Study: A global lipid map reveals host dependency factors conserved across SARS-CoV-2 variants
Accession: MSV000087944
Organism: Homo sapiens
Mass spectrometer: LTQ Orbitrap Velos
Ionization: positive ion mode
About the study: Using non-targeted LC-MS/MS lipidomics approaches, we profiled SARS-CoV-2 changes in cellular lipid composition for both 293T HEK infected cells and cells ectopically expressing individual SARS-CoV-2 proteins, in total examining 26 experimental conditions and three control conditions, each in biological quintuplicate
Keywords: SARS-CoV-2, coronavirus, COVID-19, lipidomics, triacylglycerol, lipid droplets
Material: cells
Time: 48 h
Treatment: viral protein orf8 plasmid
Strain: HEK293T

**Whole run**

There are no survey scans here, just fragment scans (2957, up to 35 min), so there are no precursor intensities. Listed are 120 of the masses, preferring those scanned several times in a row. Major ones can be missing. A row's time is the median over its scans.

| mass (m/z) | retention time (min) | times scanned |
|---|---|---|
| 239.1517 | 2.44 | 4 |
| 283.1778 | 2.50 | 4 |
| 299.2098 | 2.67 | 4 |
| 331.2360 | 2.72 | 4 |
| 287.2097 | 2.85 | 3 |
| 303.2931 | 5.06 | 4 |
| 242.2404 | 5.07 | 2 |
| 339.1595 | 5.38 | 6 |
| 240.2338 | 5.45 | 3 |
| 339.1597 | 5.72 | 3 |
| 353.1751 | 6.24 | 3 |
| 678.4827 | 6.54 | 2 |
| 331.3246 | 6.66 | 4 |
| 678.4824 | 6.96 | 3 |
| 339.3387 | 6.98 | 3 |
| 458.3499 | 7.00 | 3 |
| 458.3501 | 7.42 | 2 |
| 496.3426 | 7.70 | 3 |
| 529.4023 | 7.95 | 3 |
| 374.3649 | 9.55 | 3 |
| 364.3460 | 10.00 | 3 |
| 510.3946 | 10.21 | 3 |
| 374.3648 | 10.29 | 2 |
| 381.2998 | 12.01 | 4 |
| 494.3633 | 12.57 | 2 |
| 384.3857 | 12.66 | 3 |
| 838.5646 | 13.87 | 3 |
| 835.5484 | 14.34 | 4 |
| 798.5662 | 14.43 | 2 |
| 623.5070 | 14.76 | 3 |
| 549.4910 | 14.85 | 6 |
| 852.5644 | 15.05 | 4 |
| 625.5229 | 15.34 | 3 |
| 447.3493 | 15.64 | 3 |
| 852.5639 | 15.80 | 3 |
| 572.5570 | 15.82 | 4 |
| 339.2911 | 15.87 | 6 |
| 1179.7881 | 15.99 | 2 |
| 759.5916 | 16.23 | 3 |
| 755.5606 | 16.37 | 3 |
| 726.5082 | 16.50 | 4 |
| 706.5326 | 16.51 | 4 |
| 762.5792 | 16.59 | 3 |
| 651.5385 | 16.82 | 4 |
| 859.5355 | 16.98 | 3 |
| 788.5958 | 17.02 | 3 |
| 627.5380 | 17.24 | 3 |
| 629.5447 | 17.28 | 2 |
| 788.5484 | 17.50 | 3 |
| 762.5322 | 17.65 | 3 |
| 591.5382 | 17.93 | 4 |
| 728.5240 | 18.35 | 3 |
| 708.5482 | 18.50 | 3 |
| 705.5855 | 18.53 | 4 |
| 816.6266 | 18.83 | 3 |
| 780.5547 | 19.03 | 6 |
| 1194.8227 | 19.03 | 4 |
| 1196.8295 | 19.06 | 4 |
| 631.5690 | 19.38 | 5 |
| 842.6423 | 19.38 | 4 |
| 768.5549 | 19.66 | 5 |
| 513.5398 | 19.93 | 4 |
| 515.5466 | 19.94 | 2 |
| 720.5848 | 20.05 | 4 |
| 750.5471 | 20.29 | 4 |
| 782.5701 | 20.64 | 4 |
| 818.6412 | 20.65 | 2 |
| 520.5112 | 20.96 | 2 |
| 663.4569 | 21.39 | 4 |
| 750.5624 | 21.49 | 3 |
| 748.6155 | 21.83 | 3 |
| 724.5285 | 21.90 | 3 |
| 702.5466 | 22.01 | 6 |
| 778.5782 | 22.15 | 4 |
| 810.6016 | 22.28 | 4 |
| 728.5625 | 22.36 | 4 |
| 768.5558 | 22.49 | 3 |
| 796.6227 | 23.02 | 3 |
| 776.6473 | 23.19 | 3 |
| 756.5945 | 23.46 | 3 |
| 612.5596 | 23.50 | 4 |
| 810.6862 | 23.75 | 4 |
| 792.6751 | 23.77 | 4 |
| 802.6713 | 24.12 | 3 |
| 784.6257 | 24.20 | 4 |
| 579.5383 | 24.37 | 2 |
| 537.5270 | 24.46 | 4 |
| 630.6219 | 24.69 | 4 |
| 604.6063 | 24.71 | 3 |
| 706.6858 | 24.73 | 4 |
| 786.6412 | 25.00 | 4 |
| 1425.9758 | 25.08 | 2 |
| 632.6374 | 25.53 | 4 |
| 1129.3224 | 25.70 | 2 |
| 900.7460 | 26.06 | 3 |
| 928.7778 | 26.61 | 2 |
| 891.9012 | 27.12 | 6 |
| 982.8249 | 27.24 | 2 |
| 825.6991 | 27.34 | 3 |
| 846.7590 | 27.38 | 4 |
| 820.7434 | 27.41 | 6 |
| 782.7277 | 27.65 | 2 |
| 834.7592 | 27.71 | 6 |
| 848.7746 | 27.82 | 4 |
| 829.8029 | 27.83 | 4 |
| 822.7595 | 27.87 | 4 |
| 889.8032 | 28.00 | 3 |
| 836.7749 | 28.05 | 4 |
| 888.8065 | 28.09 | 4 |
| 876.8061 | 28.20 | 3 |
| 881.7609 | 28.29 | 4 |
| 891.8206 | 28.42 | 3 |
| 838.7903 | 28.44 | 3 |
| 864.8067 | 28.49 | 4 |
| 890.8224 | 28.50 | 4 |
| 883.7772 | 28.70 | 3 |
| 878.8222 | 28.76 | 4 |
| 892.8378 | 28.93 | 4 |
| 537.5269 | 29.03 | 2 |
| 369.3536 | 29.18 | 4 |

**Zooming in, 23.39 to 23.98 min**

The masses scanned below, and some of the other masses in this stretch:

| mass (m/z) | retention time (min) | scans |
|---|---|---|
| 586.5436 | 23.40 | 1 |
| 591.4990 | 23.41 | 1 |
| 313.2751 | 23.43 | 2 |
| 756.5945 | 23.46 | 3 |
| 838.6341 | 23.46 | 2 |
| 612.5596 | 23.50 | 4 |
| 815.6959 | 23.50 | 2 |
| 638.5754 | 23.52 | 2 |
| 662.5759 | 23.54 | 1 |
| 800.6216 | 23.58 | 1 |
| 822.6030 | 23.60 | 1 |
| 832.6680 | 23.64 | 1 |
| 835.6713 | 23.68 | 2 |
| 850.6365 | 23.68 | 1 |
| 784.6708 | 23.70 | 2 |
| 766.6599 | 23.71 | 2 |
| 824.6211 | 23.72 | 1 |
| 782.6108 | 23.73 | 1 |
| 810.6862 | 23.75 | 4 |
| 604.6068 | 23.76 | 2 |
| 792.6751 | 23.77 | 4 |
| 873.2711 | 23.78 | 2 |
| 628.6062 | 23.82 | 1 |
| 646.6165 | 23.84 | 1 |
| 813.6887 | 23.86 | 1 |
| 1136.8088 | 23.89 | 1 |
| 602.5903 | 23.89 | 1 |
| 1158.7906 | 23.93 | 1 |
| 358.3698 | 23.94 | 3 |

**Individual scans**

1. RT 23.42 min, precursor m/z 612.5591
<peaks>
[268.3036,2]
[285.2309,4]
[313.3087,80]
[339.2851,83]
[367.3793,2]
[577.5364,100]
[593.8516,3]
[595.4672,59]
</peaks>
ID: Composition C37H74NO5+; not identified further. A better scan would help confirm this. Some main peaks are unassigned, so the spectrum may be mixed.

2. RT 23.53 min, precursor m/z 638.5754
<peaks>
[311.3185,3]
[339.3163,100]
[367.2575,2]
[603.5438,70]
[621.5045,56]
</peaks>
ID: Ion formula probably C39H76NO5+.

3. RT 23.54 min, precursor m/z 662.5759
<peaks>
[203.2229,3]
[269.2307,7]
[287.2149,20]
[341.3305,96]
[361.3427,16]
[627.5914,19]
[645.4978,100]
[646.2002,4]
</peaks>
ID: Composition C41H76NO5+; not identified further. A better scan would help confirm this. Some main peaks are unassigned, so the spectrum may be mixed.

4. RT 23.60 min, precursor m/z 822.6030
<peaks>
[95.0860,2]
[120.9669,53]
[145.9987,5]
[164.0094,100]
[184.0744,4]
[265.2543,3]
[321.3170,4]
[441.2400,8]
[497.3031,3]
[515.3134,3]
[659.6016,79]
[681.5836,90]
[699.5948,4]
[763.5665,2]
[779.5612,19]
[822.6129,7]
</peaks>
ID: Ion C45H86NNaO8P+, likely [M+Na]+ of C45H86NO8P; structure open. Estimated probability 0.89.
Peak assignments:
145.9987: C2H6NNaO3P+
164.0094: C2H8NNaO4P+
321.3170: C22H41O+
441.2400: C21H39NaO6P+
659.6016: C43H79O4+
779.5612: C43H81NaO8P+
822.6129: precursor

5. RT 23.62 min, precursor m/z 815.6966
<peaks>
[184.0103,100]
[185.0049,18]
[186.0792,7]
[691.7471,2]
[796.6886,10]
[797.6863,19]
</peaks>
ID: Ion formula probably C47H94N2O6P+. What was isolated is the M+2 isotope of that ion.

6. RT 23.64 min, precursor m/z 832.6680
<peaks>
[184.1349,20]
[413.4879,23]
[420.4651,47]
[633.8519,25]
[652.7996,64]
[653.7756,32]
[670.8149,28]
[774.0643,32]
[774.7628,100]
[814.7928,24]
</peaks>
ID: Ion formula probably C48H91NNaO8+. Another ion of the same compound would help confirm this.

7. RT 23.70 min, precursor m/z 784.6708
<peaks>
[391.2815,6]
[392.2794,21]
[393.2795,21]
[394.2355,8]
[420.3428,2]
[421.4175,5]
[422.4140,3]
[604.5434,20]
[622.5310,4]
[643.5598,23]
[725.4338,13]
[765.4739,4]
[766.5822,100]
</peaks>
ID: Ion formula probably C46H90NO8+. A better scan would help confirm this. Some main peaks are unassigned, so the spectrum may be mixed.

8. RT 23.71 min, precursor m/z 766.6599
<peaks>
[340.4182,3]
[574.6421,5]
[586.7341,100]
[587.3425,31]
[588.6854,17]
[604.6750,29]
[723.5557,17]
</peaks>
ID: Composition C46H88NO7+; not identified further. A better scan would help confirm this. Some main peaks are unassigned, so the spectrum may be mixed.

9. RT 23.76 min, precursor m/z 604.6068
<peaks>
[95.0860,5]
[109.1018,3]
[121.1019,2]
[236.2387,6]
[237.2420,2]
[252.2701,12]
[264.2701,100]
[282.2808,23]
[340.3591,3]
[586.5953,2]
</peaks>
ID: Lipid: Cer 18:1;O2/22:0 (C40H79NO3, [M+H-H2O]+).
Peak assignments:
95.0860: C7H11+
236.2387: C16H30N+
252.2701: C17H34N+
264.2701: C18H34N+
282.2808: C18H36NO+

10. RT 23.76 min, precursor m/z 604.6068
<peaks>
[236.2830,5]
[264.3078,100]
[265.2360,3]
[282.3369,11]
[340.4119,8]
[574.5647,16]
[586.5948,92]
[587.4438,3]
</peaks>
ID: Composition C40H78NO2+; not identified further. A better scan would help confirm this. Some main peaks are unassigned, so the spectrum may be mixed.

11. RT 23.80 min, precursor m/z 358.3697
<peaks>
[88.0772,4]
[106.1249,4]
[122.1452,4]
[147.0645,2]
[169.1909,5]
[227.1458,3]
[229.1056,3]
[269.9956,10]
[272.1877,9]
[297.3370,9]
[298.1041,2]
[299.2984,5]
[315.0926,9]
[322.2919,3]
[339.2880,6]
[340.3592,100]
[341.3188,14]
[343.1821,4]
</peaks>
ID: Composition C22H48NO2+; not identified further. Estimated probability 0.98.
Peak assignments:
340.3592: C22H46NO+

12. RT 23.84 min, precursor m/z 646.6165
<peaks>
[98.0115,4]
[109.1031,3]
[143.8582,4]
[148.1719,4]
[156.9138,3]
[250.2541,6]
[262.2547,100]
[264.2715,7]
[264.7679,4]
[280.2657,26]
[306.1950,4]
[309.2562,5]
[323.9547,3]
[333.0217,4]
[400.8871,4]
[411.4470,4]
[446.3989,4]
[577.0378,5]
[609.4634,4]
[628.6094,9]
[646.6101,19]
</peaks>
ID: Ion C42H80NO3+, likely [M+H]+ of C42H79NO3; structure open. A better scan would help confirm this. Estimated probability 0.88.
Peak assignments:
250.2541: C17H32N+
262.2547: C18H32N+
280.2657: C18H34NO+
646.6101: precursor

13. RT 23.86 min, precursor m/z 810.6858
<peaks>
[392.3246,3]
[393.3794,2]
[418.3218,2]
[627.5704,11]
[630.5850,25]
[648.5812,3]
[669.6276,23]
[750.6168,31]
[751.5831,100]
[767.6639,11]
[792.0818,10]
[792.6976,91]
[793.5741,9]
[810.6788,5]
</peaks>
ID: Ion formula probably C48H92NO8+. A better scan would help confirm this. Some main peaks are unassigned, so the spectrum may be mixed.

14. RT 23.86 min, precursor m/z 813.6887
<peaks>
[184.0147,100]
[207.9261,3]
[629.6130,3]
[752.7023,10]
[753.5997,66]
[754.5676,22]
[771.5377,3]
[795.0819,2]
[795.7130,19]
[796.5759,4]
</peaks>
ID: Composition C47H94N2O6P+; not identified further. A better scan would help confirm this.

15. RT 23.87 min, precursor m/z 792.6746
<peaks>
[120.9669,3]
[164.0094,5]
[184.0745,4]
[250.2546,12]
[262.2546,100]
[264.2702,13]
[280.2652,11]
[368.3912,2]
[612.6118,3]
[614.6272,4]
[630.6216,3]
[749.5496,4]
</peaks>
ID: A weak lead: HexCer 42:2;O2, C48H91NO8, [M+H-H2O]+. Estimated probability 0.61.
Peak assignments:
250.2546: C17H32N+
262.2546: C18H32N+
264.2702: C18H34N+
280.2652: C18H34NO+
614.6272: C42H80NO+

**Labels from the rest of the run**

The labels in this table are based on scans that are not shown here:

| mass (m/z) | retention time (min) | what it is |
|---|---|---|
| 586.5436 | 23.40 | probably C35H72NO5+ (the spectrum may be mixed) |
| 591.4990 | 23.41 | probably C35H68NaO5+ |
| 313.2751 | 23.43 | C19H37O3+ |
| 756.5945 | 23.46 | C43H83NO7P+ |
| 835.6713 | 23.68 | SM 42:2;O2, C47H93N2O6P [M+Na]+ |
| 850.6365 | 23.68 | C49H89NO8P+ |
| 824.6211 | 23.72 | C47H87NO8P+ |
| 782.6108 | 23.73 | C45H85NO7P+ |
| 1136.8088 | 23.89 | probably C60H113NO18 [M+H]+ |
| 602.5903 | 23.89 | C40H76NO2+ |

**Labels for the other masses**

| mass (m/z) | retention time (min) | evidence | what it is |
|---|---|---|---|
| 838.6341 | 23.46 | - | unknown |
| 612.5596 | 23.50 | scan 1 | probably C37H74NO5+ (the spectrum may be mixed) |
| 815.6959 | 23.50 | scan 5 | perhaps an isotope peak of C47H94N2O6P+ |
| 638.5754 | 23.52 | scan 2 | tentatively C39H76NO5+ |
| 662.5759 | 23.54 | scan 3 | probably C41H76NO5+ (the spectrum may be mixed) |
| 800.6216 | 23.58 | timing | probably [M+H]+ of the molecule that gives 822.6030 (C45H86NO8P) |
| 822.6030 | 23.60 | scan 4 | probably C45H86NO8P [M+Na]+ |
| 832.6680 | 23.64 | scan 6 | tentatively C48H91NNaO8+ |
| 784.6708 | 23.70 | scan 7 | tentatively C46H90NO8+ (the spectrum may be mixed) |
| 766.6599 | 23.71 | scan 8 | probably C46H88NO7+ (the spectrum may be mixed) |
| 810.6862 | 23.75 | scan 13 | tentatively C48H92NO8+ (the spectrum may be mixed) |
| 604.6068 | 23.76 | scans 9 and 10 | Cer 18:1;O2/22:0, C40H79NO3 [M+H-H2O]+ |
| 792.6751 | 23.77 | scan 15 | tentatively HexCer 42:2;O2, C48H91NO8 [M+H-H2O]+ |
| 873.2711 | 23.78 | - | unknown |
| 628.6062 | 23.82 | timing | probably [M+H-H2O]+ of the molecule that gives 646.6165 (C42H79NO3) |
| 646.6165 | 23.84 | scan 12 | probably C42H79NO3 [M+H]+ |
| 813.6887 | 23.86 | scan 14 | probably C47H94N2O6P+ |
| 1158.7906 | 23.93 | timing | probably [M+Na]+ of the molecule that gives 1136.8088 (C60H113NO18) |
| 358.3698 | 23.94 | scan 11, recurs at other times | C22H48NO2+ (perhaps background, or a peak's tail) |

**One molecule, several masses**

- At 23.60 min, 2 masses probably come from one molecule, C45H86NO8P: 822.6030 [M+Na]+ and 800.6216 [M+H]+.
- At 23.84 min, 2 masses probably come from one molecule, C42H79NO3: 646.6165 [M+H]+ and 628.6062 [M+H-H2O]+.
- At 23.89 min, 2 masses probably come from one molecule, C60H113NO18: 1136.8088 [M+H]+ and 1158.7906 [M+Na]+.